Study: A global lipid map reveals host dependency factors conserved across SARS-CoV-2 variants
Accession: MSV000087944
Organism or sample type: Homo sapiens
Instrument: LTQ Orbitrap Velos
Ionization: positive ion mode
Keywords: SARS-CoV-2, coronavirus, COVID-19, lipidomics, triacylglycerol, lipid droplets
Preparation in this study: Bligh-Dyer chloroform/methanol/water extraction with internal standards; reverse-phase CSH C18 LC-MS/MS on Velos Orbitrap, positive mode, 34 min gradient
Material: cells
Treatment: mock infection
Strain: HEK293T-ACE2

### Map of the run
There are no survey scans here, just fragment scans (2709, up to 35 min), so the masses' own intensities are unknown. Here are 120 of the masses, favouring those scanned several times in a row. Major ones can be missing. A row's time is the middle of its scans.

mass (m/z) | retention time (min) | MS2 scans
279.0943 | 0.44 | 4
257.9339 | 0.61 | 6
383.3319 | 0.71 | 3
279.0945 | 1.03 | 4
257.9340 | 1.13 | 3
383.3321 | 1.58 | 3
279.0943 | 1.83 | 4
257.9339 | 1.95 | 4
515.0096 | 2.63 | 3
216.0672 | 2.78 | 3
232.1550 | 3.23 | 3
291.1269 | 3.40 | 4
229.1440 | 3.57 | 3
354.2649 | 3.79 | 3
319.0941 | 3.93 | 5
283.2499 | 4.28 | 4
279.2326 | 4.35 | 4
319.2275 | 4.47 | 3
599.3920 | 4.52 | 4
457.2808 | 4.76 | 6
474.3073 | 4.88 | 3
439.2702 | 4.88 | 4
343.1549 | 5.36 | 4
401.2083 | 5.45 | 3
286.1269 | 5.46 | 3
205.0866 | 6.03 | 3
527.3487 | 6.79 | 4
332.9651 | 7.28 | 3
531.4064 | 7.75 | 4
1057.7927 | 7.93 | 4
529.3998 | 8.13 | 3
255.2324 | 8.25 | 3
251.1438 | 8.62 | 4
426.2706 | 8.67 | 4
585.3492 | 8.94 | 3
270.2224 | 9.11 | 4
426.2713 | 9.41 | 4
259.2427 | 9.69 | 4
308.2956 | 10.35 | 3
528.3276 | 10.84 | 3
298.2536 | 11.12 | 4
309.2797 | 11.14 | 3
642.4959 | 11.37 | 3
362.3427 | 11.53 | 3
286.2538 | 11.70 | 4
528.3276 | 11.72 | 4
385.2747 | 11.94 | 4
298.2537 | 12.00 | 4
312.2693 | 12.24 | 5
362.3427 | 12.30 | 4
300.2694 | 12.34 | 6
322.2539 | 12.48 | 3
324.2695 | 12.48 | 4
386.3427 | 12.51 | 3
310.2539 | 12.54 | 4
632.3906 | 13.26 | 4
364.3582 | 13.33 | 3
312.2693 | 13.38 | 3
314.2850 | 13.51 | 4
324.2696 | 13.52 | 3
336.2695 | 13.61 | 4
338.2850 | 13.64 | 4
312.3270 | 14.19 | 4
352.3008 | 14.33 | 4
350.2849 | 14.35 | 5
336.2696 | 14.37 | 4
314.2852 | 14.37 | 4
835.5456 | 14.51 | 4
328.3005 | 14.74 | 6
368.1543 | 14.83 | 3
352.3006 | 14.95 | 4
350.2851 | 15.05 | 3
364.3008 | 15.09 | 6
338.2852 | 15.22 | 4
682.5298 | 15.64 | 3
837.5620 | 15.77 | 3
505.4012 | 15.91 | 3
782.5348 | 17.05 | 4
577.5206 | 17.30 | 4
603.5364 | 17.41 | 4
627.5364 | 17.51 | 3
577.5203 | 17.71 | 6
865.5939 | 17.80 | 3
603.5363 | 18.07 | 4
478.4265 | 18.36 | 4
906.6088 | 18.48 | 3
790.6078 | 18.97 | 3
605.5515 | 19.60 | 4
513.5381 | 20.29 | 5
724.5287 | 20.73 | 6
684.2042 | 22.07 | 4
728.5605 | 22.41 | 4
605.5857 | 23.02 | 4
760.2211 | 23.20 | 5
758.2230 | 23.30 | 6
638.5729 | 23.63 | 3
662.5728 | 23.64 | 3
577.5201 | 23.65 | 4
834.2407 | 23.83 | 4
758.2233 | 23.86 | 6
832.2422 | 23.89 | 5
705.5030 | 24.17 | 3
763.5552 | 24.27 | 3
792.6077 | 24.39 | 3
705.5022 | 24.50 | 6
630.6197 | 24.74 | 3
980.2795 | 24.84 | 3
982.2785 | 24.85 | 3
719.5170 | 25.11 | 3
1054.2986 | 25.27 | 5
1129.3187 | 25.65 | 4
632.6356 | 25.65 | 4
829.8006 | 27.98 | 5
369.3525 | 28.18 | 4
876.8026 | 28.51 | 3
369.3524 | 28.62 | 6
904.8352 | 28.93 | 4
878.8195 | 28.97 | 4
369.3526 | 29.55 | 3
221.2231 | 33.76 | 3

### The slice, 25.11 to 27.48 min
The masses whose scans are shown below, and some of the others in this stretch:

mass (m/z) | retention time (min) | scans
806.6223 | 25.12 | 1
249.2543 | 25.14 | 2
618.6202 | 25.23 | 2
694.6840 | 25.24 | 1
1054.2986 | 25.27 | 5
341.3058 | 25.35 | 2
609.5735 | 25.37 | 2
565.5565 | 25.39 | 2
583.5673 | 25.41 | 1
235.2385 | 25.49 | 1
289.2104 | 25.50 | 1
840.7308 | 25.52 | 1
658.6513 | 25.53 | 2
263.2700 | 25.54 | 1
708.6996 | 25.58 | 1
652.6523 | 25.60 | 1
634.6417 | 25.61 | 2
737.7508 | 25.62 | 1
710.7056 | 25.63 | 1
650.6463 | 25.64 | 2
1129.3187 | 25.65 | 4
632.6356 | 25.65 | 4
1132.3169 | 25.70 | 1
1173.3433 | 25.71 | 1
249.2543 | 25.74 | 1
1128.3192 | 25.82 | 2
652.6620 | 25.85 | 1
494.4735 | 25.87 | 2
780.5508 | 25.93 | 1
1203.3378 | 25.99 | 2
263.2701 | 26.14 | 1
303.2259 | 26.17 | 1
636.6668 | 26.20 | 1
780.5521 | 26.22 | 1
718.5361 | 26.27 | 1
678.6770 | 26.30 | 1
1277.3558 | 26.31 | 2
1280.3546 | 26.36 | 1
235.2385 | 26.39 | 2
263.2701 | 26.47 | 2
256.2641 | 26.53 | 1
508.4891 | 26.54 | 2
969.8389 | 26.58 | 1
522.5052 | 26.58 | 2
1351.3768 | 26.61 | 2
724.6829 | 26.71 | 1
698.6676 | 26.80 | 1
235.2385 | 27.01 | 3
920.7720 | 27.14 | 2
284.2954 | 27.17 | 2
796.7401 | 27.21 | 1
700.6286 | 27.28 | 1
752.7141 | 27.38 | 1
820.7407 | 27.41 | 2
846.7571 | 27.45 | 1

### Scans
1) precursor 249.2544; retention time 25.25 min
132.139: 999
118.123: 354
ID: Low-mass fragments fit 132.139 C7H18NO+, 118.123 C6H16NO+.

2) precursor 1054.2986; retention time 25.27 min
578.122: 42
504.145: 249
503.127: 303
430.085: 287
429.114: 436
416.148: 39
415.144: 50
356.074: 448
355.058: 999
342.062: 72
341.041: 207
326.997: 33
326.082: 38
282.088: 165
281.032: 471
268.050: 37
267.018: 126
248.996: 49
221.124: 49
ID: Likely siloxane background ion. This scan alone may not settle the call. Confidence 0.93.

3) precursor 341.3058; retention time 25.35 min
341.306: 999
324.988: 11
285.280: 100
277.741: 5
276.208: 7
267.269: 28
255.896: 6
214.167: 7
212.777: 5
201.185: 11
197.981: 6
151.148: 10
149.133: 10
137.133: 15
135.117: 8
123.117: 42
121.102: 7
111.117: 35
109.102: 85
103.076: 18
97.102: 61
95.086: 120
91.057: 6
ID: Likely the lipid MG 18:0 (C21H42O4, [M+H-H2O]+). Confidence 0.82.
Assigned peaks: m/z 95.086 C7H11+ | m/z 97.102 C7H13+ | m/z 103.076 C5H11O2+ | m/z 109.102 C8H13+ | m/z 111.117 C8H15+ | m/z 121.102 C9H13+ | m/z 123.117 C9H15+ | m/z 135.117 C10H15+ | m/z 137.133 C10H17+ | m/z 149.133 C11H17+ | m/z 151.148 C11H19+ | m/z 201.185 C12H25O2+ | m/z 267.269 C18H35O+ (C3H6O2 lost) | m/z 285.280 C18H37O2+ (C3H4O lost) | m/z 341.306 precursor

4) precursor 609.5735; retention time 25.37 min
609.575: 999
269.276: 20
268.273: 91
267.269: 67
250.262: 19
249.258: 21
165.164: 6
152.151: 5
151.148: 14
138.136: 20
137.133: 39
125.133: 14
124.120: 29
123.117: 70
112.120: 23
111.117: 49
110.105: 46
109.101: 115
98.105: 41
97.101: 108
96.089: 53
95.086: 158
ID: Low-mass fragments fit 151.148 C11H19+, 137.133 C10H17+, 125.133 C9H17+, 123.117 C9H15+, 111.117 C8H15+, 109.101 C8H13+, 97.101 C7H13+, 95.086 C7H11+.

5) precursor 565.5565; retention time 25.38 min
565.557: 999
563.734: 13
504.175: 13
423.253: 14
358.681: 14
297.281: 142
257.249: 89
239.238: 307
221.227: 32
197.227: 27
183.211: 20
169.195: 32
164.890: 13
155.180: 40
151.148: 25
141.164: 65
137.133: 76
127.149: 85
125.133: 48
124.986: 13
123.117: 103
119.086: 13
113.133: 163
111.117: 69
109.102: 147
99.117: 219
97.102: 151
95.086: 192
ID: Ion formula probably C37H73O3+. Another ion of the same compound would help confirm this. Confidence 0.55.
Assigned peaks: m/z 95.086 C7H11+ | m/z 97.102 C7H13+ | m/z 99.117 C7H15+ | m/z 109.102 C8H13+ | m/z 111.117 C8H15+ | m/z 113.133 C8H17+ | m/z 119.086 C9H11+ | m/z 123.117 C9H15+ | m/z 125.133 C9H17+ | m/z 127.149 C9H19+ | m/z 137.133 C10H17+ | m/z 141.164 C10H21+ | m/z 151.148 C11H19+ | m/z 155.180 C11H23+ | m/z 169.195 C12H25+ | m/z 183.211 C13H27+ | m/z 197.227 C14H29+ | m/z 221.227 C16H29+ | m/z 239.238 C16H31O+ | m/z 257.249 C16H33O2+ | m/z 297.281 C19H37O2+ | m/z 565.557 precursor

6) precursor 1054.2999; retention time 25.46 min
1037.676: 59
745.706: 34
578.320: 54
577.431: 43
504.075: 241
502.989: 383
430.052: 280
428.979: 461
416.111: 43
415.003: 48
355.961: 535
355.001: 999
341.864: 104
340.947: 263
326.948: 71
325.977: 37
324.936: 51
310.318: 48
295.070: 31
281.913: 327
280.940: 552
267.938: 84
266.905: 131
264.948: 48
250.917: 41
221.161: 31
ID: Likely siloxane background ion. This scan alone may not settle the call. Confidence 0.93.

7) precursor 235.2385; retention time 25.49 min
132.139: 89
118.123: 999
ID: Ion formula probably C12H31N2O2+. Confidence 0.75.
Assigned peaks: m/z 118.123 C6H16NO+ | m/z 132.139 C7H18NO+

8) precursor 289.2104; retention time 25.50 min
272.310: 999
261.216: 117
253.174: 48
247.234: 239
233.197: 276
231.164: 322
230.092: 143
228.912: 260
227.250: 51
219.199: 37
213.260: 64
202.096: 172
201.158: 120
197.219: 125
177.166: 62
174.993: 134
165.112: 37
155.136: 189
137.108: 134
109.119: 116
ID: Losses from the precursor: CO to 261.216.

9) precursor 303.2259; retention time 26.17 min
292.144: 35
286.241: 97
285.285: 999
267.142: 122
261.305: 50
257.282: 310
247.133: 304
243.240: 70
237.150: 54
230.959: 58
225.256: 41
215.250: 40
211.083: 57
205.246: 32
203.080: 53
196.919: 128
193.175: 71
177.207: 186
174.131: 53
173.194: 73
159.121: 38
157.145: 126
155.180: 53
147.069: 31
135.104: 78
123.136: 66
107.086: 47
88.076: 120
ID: Ion formula probably C13H32N2NaO4+. Another ion of the same compound would help confirm this. Much of the strong signal is not assigned to this ion.

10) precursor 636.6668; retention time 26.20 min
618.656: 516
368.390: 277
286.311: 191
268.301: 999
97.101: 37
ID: Tentatively N-[(2S,3R)-3-hydroxyoctadecan-2-yl]tetracosanamide, CCCCCCCCCCCCCCCCCCCCCCCC(=O)NC(C)C(O)CCCCCCCCCCCCCCC or a related isomer (C42H85NO2, [M+H]+). Confidence 0.53.
Assigned peaks: m/z 268.301 C18H38N+ | m/z 286.311 C18H40NO+ | m/z 368.390 C24H50NO+ | m/z 618.656 C42H84NO+ (H2O lost)

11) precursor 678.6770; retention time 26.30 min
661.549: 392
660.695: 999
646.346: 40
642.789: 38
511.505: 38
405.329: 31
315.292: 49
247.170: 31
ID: Ion formula probably C44H88NO3+. Much of the strong signal is not assigned to this ion.

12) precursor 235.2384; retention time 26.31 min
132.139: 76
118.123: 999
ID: Composition C12H31N2O2+; not identified further. Confidence 0.97.
Assigned peaks: m/z 118.123 C6H16NO+ | m/z 132.139 C7H18NO+

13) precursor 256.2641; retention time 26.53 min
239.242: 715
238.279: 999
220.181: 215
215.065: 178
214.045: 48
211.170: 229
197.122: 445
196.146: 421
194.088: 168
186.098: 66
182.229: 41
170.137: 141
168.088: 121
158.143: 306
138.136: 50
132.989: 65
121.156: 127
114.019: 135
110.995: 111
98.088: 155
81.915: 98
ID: Ion formula probably C16H34NO+. Much of the strong signal is not assigned to this ion.

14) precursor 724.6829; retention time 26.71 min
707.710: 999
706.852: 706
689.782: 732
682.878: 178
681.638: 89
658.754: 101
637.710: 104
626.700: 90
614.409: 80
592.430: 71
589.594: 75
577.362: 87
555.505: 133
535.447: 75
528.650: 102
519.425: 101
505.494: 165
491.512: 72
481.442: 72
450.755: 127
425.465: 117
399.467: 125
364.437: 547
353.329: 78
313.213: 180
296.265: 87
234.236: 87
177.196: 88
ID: Ion formula probably C45H90NO5+. This scan alone may not settle the call. Much of the strong signal is not assigned to this ion.

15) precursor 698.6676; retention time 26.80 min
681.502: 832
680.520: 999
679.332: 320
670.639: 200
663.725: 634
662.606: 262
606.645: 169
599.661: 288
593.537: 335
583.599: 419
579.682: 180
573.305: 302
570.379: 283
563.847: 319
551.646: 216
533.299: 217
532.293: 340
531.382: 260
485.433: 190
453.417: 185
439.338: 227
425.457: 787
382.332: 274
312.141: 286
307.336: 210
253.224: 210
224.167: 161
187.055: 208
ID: Ion formula probably C43H88NO5+. Much of the strong signal is not assigned to this ion.

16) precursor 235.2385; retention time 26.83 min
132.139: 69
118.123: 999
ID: Ion formula probably C12H31N2O2+. Confidence 0.77.
Assigned peaks: m/z 118.123 C6H16NO+ | m/z 132.139 C7H18NO+

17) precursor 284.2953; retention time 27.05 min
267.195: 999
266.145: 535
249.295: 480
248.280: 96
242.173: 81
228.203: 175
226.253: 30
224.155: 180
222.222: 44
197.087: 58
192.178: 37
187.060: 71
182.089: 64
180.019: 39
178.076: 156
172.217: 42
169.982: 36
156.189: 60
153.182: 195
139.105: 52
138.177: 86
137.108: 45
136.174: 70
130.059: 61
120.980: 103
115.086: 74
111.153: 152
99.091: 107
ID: Ion formula probably C18H38NO+. Much of the strong signal is not assigned to this ion.

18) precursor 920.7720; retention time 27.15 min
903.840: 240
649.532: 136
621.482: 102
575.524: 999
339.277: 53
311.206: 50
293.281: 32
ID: Ion formula probably C59H102NO6+.

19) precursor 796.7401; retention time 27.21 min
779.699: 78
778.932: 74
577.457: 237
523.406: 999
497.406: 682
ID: Ion formula probably C49H98NO6+. Much of the strong signal is not assigned to this ion.

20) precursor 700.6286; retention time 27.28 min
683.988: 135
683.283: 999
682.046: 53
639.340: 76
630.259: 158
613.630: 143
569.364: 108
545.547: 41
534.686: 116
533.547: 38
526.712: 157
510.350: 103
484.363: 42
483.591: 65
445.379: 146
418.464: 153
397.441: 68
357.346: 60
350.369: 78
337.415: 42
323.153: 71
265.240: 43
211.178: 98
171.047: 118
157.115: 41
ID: Ion formula probably C42H86NO4S+. This scan alone may not settle the call. Much of the strong signal is not assigned to this ion.

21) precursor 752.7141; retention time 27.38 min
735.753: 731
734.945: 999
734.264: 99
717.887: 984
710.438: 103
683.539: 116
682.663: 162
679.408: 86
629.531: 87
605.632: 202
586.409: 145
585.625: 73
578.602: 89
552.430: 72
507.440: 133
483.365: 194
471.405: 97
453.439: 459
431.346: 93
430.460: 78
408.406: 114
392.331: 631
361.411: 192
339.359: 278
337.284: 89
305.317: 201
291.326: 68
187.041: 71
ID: Ion formula probably C47H94NO5+. Much of the strong signal is not assigned to this ion.

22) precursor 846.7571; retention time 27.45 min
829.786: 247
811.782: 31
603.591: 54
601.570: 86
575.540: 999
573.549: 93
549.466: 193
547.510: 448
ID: Ion formula probably C53H100NO6+.
Assigned peaks: m/z 547.510 C36H67O3+ | m/z 573.549 C35H73O5+ | m/z 575.540 C38H71O3+

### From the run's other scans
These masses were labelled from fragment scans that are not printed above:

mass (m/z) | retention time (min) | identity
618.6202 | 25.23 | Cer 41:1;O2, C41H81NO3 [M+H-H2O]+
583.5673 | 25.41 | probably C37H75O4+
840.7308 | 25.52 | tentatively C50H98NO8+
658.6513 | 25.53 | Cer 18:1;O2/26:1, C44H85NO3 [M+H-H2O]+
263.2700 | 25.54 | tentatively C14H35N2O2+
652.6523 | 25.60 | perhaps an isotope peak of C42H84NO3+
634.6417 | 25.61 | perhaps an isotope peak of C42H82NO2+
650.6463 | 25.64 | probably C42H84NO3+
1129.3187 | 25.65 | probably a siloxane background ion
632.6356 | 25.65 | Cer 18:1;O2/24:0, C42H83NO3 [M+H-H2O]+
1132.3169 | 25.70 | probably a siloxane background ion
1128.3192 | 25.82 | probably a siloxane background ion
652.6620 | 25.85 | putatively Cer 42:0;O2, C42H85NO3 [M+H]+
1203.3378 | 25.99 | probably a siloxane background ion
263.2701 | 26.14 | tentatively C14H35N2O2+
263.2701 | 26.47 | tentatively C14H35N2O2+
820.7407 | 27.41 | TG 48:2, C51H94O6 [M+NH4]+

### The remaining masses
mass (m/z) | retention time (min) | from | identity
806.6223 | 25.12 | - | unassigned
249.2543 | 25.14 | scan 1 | unassigned
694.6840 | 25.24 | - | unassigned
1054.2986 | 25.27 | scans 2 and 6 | probably a siloxane background ion
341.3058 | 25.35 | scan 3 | likely MG 18:0, C21H42O4 [M+H-H2O]+
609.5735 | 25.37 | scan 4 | unassigned
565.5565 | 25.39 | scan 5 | tentatively C37H73O3+
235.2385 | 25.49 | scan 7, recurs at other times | tentatively C12H31N2O2+ (perhaps background, or a peak's tail)
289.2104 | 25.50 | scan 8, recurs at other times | unassigned (perhaps background, or a peak's tail)
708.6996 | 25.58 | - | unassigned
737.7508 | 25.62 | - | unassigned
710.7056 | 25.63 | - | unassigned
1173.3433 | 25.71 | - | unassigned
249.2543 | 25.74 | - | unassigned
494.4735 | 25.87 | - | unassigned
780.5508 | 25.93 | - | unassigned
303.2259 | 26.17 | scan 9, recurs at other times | tentatively C13H32N2NaO4+ (the spectrum may be mixed) (perhaps background, or a peak's tail)
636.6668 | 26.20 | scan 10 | tentatively N-[(2S,3R)-3-hydroxyoctadecan-2-yl]tetracosanamide or an isomer, C42H85NO2 [M+H]+
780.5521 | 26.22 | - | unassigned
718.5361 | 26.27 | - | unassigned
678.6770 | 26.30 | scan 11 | tentatively C44H88NO3+ (the spectrum may be mixed)
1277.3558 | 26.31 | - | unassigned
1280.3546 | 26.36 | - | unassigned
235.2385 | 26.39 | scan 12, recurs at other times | C12H31N2O2+ (perhaps background, or a peak's tail)
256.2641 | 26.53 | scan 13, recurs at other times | tentatively C16H34NO+ (the spectrum may be mixed) (perhaps background, or a peak's tail)
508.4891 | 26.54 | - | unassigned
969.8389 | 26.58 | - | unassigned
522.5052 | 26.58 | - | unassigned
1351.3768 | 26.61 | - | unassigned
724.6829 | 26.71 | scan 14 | tentatively C45H90NO5+ (the spectrum may be mixed)
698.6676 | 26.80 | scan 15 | tentatively C43H88NO5+ (the spectrum may be mixed)
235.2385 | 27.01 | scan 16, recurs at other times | tentatively C12H31N2O2+ (perhaps background, or a peak's tail)
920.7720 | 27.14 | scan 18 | tentatively C59H102NO6+
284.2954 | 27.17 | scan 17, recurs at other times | tentatively C18H38NO+ (the spectrum may be mixed) (perhaps background, or a peak's tail)
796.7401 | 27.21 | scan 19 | tentatively C49H98NO6+ (the spectrum may be mixed)
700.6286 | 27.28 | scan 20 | tentatively C42H86NO4S+ (the spectrum may be mixed)
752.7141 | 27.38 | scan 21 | tentatively C47H94NO5+ (the spectrum may be mixed)
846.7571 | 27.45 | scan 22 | tentatively C53H100NO6+